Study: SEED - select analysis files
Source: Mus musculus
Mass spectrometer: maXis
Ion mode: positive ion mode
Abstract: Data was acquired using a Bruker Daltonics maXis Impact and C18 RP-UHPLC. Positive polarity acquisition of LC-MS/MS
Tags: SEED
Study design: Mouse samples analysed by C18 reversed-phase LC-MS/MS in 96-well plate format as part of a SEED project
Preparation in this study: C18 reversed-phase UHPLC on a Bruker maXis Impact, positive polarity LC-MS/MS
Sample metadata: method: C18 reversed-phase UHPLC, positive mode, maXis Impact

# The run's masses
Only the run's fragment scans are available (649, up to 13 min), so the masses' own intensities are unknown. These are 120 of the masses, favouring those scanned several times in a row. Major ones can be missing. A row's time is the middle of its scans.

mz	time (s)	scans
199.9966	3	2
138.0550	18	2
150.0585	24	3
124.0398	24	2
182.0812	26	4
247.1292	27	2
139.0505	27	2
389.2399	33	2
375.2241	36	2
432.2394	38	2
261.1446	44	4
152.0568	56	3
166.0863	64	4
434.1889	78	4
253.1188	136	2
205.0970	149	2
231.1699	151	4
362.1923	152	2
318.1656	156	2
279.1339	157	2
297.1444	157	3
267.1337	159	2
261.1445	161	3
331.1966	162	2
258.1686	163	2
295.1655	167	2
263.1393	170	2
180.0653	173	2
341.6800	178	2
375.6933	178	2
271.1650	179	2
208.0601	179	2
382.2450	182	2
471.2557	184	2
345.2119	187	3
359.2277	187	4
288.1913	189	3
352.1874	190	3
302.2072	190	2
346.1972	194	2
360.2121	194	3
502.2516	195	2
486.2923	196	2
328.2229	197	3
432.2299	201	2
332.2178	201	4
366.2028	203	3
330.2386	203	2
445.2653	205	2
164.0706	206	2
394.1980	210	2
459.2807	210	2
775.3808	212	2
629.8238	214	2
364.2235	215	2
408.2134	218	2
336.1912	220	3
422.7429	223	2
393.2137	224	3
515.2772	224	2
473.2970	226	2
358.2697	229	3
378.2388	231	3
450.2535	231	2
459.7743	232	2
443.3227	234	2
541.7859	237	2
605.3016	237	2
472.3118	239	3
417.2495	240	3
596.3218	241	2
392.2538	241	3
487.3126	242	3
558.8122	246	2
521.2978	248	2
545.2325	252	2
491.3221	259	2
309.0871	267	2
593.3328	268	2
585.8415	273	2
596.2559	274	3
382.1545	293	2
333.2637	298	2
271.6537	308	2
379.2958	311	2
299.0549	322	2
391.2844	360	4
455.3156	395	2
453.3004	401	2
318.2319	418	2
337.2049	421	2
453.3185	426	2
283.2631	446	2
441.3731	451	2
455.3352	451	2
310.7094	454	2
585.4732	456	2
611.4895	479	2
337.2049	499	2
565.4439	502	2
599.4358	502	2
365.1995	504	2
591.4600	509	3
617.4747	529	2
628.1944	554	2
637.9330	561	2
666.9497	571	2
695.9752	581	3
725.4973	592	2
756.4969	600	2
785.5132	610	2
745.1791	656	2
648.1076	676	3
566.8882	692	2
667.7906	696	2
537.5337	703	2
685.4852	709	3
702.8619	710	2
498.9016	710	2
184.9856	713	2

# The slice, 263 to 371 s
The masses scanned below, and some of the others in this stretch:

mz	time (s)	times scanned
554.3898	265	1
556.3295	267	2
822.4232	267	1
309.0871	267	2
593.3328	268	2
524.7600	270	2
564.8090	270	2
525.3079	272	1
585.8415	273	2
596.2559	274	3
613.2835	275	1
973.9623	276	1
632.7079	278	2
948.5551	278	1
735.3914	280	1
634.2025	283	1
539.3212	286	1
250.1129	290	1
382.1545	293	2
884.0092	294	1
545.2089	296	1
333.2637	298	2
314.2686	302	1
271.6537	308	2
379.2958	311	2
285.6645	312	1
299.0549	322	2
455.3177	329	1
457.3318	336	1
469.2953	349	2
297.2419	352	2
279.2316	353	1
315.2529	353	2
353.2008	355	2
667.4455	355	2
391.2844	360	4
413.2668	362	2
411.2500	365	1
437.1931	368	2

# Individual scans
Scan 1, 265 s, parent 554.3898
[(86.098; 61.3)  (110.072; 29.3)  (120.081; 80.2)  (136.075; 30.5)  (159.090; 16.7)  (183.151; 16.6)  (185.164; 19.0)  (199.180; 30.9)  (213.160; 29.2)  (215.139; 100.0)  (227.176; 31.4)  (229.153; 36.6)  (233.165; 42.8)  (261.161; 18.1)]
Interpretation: Ion formula probably C28H52N5O6+. The call may need more than this one scan.
Annotated peaks: 261.161 C15H21N2O2+ | 233.165 C14H21N2O+ | 227.176 C12H23N2O2+ | 215.139 C10H19N2O3+ | 213.160 C11H21N2O2+ | 199.180 C11H23N2O+ | 110.072 C5H8N3+

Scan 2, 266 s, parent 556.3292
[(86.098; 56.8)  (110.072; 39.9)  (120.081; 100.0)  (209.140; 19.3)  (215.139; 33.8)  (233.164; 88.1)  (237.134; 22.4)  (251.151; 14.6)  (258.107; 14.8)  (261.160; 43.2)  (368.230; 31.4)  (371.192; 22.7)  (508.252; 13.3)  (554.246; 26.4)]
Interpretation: Fragments with one fitting formula: 110.072 C5H8N3+. Often a marker: 110.072 (histidine immonium); isomers are possible.

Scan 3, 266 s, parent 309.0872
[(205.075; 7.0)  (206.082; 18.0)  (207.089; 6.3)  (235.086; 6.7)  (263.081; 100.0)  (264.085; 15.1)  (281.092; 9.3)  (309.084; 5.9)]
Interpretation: Likely Flazin, O=C(O)c1cc2c([nH]c3ccccc32)c(-c2ccc(CO)o2)n1 (C17H12N2O4, [M+H]+). Likely class: Harmala alkaloids.
Chance of each structure for C17H12N2O4 [M+H]+: Flazin, O=C(O)c1cc2c([nH]c3ccccc32)c(-c2ccc(CO)o2)n1 0.81 | none of these 0.19
Annotated peaks: 309.084 C17H13N2O4+ precursor | 281.092 C16H13N2O3+ (CO lost) | 263.081 C16H11N2O2+ (CH2O2 lost) | 235.086 C15H11N2O+ (C2H2O3 lost)

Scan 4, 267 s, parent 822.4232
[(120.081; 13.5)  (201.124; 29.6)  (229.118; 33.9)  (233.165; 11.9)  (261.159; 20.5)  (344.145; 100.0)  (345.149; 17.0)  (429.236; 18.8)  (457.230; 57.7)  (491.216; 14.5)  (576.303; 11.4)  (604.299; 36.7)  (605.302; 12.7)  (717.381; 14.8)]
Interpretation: Likely formula C38H59N7O13 ([M+H]+, ion C38H60N7O13+).
Annotated peaks: 429.236 C19H33N4O7+ | 233.165 C14H21N2O+ | 229.118 C10H17N2O4+ | 201.124 C9H17N2O3+

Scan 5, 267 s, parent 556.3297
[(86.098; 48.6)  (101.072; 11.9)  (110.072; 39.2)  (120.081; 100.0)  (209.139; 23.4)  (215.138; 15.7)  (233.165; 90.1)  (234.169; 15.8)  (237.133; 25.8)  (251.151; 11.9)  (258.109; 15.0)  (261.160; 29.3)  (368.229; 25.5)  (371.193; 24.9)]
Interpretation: Fragments with one fitting formula: 110.072 C5H8N3+. Often a marker: 110.072 (histidine immonium); isomers are possible.

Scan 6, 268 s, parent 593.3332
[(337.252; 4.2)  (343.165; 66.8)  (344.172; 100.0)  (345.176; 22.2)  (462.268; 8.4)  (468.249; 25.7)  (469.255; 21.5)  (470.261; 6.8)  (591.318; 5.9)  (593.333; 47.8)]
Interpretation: Likely formula C33H44N4O6 ([M+H]+, ion C33H45N4O6+).

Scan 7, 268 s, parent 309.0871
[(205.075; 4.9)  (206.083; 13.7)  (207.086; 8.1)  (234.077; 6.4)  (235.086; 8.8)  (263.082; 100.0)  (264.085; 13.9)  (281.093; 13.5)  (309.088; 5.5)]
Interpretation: Ion formula probably C17H13N2O4+. The call may need more than this one scan.
Chance of each structure for C17H12N2O4 [M+H]+: Flazin, O=C(O)c1cc2c([nH]c3ccccc32)c(-c2ccc(CO)o2)n1 0.27 | Chaetominedione, O=c1[nH]c(=O)c(-c2ccc(CO)o2)c2[nH]c3ccccc3cc1-2 0.05 | none of these 0.68
Annotated peaks: 309.088 C17H13N2O4+ precursor | 281.093 C16H13N2O3+ (CO lost) | 263.082 C16H11N2O2+ (CH2O2 lost)

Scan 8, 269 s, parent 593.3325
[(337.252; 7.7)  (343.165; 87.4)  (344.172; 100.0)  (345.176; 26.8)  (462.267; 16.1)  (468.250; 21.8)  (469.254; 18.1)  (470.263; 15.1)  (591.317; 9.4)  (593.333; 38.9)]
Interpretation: Likely formula C33H44N4O6 ([M+H]+, ion C33H45N4O6+).

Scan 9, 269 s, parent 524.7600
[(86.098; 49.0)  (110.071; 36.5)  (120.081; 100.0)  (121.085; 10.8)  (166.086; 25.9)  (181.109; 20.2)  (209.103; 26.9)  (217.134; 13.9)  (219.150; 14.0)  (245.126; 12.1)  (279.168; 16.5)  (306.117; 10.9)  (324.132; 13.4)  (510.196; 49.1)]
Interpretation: Fragments with one fitting formula: 110.071 C5H8N3+. Often a marker: 110.071 (histidine immonium); isomers are possible.

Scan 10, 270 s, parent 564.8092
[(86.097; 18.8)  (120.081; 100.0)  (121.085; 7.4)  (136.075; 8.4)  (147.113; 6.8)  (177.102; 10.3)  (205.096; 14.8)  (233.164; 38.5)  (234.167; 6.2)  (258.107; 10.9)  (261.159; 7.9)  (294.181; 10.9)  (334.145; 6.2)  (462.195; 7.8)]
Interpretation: Fragments with one fitting formula: 147.113 C6H15N2O2+, 86.097 C5H12N+. Often a marker: 86.097 (leucine or isoleucine immonium); isomers are possible.

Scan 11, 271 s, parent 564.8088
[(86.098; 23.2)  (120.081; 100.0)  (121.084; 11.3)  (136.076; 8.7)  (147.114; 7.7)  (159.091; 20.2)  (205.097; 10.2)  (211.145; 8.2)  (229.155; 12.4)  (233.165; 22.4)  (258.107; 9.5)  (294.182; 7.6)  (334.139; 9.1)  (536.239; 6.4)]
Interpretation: Fragments with one fitting formula: 147.114 C6H15N2O2+.

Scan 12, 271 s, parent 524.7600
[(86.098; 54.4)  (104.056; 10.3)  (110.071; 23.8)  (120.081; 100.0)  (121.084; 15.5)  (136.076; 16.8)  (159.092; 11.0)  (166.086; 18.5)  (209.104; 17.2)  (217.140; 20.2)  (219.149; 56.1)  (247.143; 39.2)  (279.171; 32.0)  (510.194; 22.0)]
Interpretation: Fragments with one fitting formula: 159.092 C10H11N2+, 110.071 C5H8N3+. Often a marker: 110.071 (histidine immonium); isomers are possible.

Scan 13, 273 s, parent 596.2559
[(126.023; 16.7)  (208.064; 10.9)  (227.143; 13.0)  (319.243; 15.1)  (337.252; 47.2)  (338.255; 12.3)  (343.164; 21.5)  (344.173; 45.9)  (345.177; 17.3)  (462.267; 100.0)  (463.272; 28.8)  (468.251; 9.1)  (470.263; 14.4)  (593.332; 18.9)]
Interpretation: Ion formula C26H46NO10S2+; adduct and structure open.

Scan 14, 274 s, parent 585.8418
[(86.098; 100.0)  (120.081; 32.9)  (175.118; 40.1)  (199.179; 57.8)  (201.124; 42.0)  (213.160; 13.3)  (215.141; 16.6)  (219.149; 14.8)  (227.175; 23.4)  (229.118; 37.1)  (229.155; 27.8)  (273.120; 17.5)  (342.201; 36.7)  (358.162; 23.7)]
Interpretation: Not annotated.

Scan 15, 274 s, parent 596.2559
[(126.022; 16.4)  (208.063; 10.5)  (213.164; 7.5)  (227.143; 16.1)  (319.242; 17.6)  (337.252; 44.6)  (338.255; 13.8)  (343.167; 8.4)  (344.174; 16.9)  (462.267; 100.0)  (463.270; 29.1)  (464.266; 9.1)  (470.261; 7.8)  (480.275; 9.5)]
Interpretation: Tentatively 3-Sulfocholyltaurine, CC(CCC(=O)NCCS(=O)(=O)O)C1CCC2C3C(O)CC4CC(OS(=O)(=O)O)CCC4(C)C3CC(O)C12C or a related isomer (C26H45NO10S2, [M+H]+). Likely class: Steroids and steroid derivatives.
Chance of each structure for C26H45NO10S2 [M+H]+: 3-Sulfocholyltaurine, CC(CCC(=O)NCCS(=O)(=O)O)C1CCC2C3C(O)CC4CC(OS(=O)(=O)O)CCC4(C)C3CC(O)C12C 0.40 | CC(CCC(=O)NCCS(=O)(=O)O)C1CCC2C3C(OS(=O)(=O)O)CC4CC(O)CCC4(C)C3CC(O)C12C 0.13 | CC(CCC(=O)NCCS(=O)(=O)O)C1CCC2C3C(OS(=O)(=O)O)C(O)C4CC(O)CCC4(C)C3CCC12C 0.06 | none of these 0.41
Annotated peaks: 464.266 C25H38NO7+ | 344.174 C13H30NO7S+ | 337.252 C24H33O+ | 319.242 C24H31+ | 227.143 C16H19O+ | 213.164 C16H21+ | 126.022 C2H8NO3S+

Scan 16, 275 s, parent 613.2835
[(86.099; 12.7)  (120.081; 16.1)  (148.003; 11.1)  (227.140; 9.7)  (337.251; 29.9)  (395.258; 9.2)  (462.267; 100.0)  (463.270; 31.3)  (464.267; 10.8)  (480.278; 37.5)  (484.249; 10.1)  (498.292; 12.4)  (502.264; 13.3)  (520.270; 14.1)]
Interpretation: Elutes with scan 15, and together they fit one molecule, C26H45NO10S2, as [M+H]+ there and [M+NH4]+ here. The ion is then C26H49N2O10S2+.
Chance of each structure for C26H45NO10S2 [M+NH4]+: 3-Sulfocholyltaurine, CC(CCC(=O)NCCS(=O)(=O)O)C1CCC2C3C(O)CC4CC(OS(=O)(=O)O)CCC4(C)C3CC(O)C12C 0.42 | CC(CCC(=O)NCCS(=O)(=O)O)C1CCC2C3C(OS(=O)(=O)O)CC4CC(O)CCC4(C)C3CC(O)C12C 0.06 | none of these 0.52
Annotated peaks: 520.270 C25H44O9S+• | 498.292 C23H48NO6S2+ | 484.249 C25H40O7S+• | 464.267 C22H42NO7S+ | 395.258 C18H39N2O5S+ | 227.140 C11H19N2O3+

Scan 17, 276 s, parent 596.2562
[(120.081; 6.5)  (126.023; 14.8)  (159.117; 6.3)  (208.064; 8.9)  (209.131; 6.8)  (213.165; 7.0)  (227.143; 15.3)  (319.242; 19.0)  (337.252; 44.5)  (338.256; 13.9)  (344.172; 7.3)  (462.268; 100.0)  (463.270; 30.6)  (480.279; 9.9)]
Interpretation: Ion formula C26H46NO10S2+; adduct and structure open.

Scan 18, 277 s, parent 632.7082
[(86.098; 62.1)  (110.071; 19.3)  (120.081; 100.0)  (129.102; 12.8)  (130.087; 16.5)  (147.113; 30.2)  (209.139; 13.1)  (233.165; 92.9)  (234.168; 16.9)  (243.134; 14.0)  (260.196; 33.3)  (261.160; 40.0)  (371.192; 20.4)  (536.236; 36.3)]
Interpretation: Fragments with one fitting formula: 147.113 C6H15N2O2+, 130.087 C6H12NO2+, 110.071 C5H8N3+. Often a marker: 110.071 (histidine immonium); isomers are possible.

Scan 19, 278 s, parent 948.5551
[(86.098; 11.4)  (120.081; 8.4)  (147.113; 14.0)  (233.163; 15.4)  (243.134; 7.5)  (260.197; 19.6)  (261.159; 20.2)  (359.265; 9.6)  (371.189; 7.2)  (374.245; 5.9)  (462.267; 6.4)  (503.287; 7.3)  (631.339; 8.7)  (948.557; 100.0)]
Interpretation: Ion formula probably C49H74N9O10+.
Annotated peaks: 948.557 C49H74N9O10+ precursor | 374.245 C21H32N3O3+ | 371.189 C11H27N6O8+ | 359.265 C17H35N4O4+ | 261.159 C13H19N5O+• | 260.197 C12H26N3O3+ | 243.134 C11H19N2O4+ | 147.113 C6H15N2O2+

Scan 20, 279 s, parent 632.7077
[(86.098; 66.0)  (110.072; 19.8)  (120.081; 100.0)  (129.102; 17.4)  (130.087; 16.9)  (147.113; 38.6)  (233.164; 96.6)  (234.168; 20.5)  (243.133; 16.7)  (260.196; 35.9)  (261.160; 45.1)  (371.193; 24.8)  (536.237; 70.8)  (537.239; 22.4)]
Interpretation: Fragments with one fitting formula: 147.113 C6H15N2O2+, 130.087 C6H12NO2+.

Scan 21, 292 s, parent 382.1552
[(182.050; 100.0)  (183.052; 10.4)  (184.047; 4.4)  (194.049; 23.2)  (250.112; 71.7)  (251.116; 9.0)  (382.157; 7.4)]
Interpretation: Likely CSc1nc(NCC=C(C)C)c2ncn(C3OC(CO)C(O)C3O)c2n1 (C16H23N5O4S, [M+H]+). Likely class: Purine nucleosides.
Chance of each structure for C16H23N5O4S [M+H]+: CSc1nc(NCC=C(C)C)c2ncn(C3OC(CO)C(O)C3O)c2n1 0.75 | none of these 0.25
Annotated peaks: 382.157 C16H24N5O4S+ precursor | 250.112 C11H16N5S+ | 194.049 C6H12NO4S+ | 184.047 C5H6N5O3+ | 182.050 C6H8N5S+

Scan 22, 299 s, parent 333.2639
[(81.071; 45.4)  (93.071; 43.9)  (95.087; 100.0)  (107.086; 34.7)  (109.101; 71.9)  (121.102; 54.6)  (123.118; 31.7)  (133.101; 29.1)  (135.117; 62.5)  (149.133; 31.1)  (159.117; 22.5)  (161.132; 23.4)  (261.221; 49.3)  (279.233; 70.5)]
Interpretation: Likely formula C18H36O5 ([M+H]+, ion C18H37O5+). Likely class: Fatty Acyls.
Annotated peaks: 279.233 C18H31O2+ (3 H2O lost) | 261.221 C18H29O+ | 159.117 C12H15+ | 149.133 C11H17+ | 135.117 C10H15+ | 133.101 C10H13+ | 123.118 C9H15+ | 121.102 C9H13+ | 109.101 C8H13+ | 107.086 C8H11+ | 93.071 C7H9+

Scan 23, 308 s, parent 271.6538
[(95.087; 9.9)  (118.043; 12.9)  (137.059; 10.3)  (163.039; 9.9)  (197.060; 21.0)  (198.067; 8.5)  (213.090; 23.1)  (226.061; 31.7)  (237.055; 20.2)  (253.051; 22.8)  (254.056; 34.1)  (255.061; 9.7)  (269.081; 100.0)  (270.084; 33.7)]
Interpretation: Not annotated.

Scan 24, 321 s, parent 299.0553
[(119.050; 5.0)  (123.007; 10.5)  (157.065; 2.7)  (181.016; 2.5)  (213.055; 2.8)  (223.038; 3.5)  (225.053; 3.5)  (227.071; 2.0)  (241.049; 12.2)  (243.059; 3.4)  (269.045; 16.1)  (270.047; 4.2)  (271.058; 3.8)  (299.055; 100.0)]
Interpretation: Likely formula C16H10O6 ([M+H]+, ion C16H11O6+). This scan alone may not settle the call.
Chance of each structure for C16H10O6 [M+H]+: Irilone, O=c1c(-c2ccc(O)cc2)coc2cc3c(c(O)c12)OCO3 0.26 | Kanzakiflavone 2, O=c1cc(-c2ccc(O)cc2)oc2cc3c(c(O)c12)OCO3 0.04 | Glyzaglabrin, O=c1c(-c2ccc3c(c2O)OCO3)coc2cc(O)ccc12 0.04 | 5-hydroxypseudobaptigenin, O=c1c(-c2ccc3c(c2)OCO3)coc2cc(O)cc(O)c12 0.04 | O=c1c(-c2cc3c(cc2O)OCO3)coc2cc(O)ccc12 0.03 | none of these 0.59
Annotated peaks: 299.055 C16H11O6+ precursor | 269.045 C15H9O5+ (CH2O lost) | 241.049 C14H9O4+ (C2H2O2 lost) | 227.071 C14H11O3+ (C2O3 lost) | 213.055 C13H9O3+ (C3H2O3 lost) | 119.050 C8H7O+

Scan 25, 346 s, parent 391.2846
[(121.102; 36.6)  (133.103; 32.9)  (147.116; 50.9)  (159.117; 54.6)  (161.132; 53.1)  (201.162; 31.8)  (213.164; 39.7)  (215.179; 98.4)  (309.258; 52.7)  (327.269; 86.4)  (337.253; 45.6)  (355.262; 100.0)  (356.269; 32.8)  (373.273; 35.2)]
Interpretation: Ion formula C24H39O4+; adduct and structure open. Likely class: Steroids and steroid derivatives.
Annotated peaks: 373.273 C24H37O3+ (H2O lost) | 337.253 C24H33O+ (3 H2O lost) | 327.269 C23H35O+ (CH2O2 + H2O lost) | 309.258 C23H33+ | 215.179 C16H23+ | 213.164 C16H21+ | 161.132 C12H17+ | 159.117 C12H15+ | 121.102 C9H13+

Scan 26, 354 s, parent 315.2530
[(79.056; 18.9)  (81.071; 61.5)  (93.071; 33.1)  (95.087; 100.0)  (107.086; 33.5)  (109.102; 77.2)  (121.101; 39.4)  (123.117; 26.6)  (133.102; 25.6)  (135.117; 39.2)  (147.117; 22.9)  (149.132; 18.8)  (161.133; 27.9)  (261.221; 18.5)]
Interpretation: Likely formula C18H34O4 ([M+H]+, ion C18H35O4+).
Chance of each structure for C18H34O4 [M+H]+: 18-hydroxy-(9,10)-epoxy-octadecanoate, O=C(O)CCCCCCCC1OC1CCCCCCCCO 0.11 | none of these 0.89
Annotated peaks: 161.133 C12H17+ | 149.132 C11H17+ | 147.117 C11H15+ | 135.117 C10H15+ | 133.102 C10H13+ | 123.117 C9H15+ | 121.101 C9H13+ | 109.102 C8H13+ | 107.086 C8H11+ | 95.087 C7H11+ | 93.071 C7H9+

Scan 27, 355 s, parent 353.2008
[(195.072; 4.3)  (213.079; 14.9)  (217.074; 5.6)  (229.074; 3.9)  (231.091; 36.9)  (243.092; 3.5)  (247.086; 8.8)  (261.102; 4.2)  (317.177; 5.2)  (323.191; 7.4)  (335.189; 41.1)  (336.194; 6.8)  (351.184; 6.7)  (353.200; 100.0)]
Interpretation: Losses from the precursor: CH2O to 323.191.

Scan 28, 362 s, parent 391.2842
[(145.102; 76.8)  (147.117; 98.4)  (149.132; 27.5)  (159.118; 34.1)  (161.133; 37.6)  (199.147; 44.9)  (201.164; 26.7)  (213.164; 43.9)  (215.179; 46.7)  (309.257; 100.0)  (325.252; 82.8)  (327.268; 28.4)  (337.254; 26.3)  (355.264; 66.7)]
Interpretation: Tentatively 12-Ketolithocholic acid, CC(CCC(=O)O)C1CCC2C3CCC4CC(O)CCC4(C)C3CC(=O)C12C (C24H38O4, [M+H]+). Likely class: Steroids and steroid derivatives.
Chance of each structure for C24H38O4 [M+H]+: 12-Ketolithocholic acid, CC(CCC(=O)O)C1CCC2C3CCC4CC(O)CCC4(C)C3CC(=O)C12C 0.52 | 7beta-Hydroxy-12-oxo-5beta-cholan-24-oic Acid, CC(CCC(=O)O)C1CCC2C3C(O)CC4CCCCC4(C)C3CC(=O)C12C 0.04 | none of these 0.44
Annotated peaks: 355.264 C24H35O2+ (2 H2O lost) | 337.254 C24H33O+ (3 H2O lost) | 327.268 C23H35O+ (CH2O2 + H2O lost) | 309.257 C23H33+ | 215.179 C16H23+ | 213.164 C16H21+ | 201.164 C15H21+ | 161.133 C12H17+ | 159.118 C12H15+ | 149.132 C11H17+ | 147.117 C11H15+ | 145.102 C11H13+

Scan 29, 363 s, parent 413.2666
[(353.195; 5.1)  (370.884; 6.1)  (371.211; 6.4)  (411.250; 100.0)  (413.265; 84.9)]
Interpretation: Appears at about the same time as scan 28, and the two masses fit one molecule, C24H38O4, as [M+H]+ there and [M+Na]+ here. That would make the ion C24H38NaO4+.

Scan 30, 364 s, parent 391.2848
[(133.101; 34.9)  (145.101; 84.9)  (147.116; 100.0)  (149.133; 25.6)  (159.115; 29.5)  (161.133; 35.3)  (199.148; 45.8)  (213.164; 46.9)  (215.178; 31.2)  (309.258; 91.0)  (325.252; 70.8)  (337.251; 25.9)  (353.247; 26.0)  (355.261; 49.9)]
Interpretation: Tentatively 12-Ketolithocholic acid, CC(CCC(=O)O)C1CCC2C3CCC4CC(O)CCC4(C)C3CC(=O)C12C (C24H38O4, [M+H]+). Likely class: Steroids and steroid derivatives.
Chance of each structure for C24H38O4 [M+H]+: 12-Ketolithocholic acid, CC(CCC(=O)O)C1CCC2C3CCC4CC(O)CCC4(C)C3CC(=O)C12C 0.52 | 7beta-Hydroxy-12-oxo-5beta-cholan-24-oic Acid, CC(CCC(=O)O)C1CCC2C3C(O)CC4CCCCC4(C)C3CC(=O)C12C 0.04 | none of these 0.44
Annotated peaks: 325.252 C23H33O+ | 309.258 C23H33+ | 213.164 C16H21+ | 199.148 C15H19+ | 161.133 C12H17+ | 149.133 C11H17+ | 147.116 C11H15+ | 145.101 C11H13+ | 133.101 C10H13+

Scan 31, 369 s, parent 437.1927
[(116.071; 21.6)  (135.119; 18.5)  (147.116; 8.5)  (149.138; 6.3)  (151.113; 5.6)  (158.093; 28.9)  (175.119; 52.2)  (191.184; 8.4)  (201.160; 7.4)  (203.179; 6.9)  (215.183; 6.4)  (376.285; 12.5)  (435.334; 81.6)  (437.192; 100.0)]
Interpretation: Fragments with one fitting formula: 158.093 C6H12N3O2+, 116.071 C5H10NO2+.

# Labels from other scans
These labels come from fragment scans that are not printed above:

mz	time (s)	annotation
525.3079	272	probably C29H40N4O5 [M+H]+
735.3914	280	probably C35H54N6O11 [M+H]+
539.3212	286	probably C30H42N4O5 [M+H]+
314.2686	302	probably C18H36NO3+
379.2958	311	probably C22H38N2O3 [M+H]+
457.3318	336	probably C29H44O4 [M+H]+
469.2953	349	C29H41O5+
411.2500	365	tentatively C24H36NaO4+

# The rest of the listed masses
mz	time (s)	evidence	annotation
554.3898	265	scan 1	tentatively C28H52N5O6+
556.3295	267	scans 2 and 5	unlabelled
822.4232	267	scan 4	probably C38H59N7O13 [M+H]+
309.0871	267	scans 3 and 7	likely Flazin, C17H12N2O4 [M+H]+
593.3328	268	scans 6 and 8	probably C33H44N4O6 [M+H]+
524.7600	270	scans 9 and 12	unlabelled
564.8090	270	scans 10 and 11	unlabelled
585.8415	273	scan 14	unlabelled
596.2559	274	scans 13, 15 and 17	tentatively 3-Sulfocholyltaurine or an isomer, C26H45NO10S2 [M+H]+
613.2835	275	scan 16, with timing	probably [M+NH4]+ of the molecule that gives 596.2559 (tentatively 3-Sulfocholyltaurine or an isomer)
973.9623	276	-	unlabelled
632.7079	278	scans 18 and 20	unlabelled
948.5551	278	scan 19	tentatively C49H74N9O10+
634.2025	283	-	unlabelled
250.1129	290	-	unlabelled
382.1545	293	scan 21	likely CSc1nc(NCC=C(C)C)c2ncn(C3OC(CO)C(O)C3O)c2n1, C16H23N5O4S [M+H]+
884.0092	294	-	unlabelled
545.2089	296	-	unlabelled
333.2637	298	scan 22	probably C18H36O5 [M+H]+
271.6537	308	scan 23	unlabelled
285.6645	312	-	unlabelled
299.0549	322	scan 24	probably C16H10O6 [M+H]+
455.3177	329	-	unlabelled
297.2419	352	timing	probably [M+H-H2O]+ of the molecule that gives 315.2529 (C18H34O4)
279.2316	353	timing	probably [M+H-2H2O]+ of the molecule that gives 315.2529 (C18H34O4)
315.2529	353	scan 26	probably C18H34O4 [M+H]+
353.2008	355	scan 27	unlabelled
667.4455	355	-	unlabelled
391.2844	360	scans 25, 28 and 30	tentatively 12-Ketolithocholic acid, C24H38O4 [M+H]+
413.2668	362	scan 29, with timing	probably [M+Na]+ of the molecule that gives 391.2844 (tentatively 12-Ketolithocholic acid)
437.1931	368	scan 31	unlabelled

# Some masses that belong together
- At 274 s, 2 masses probably come from one molecule, tentatively 3-Sulfocholyltaurine or an isomer (C26H45NO10S2): 596.2559 [M+H]+ and 613.2835 [M+NH4]+.
- At 353 s, 3 masses probably come from one molecule, C18H34O4: 315.2529 [M+H]+, 297.2419 [M+H-H2O]+ and 279.2316 [M+H-2H2O]+.
- At 360 s, 2 masses probably come from one molecule, tentatively 12-Ketolithocholic acid (C24H38O4): 391.2844 [M+H]+ and 413.2668 [M+Na]+.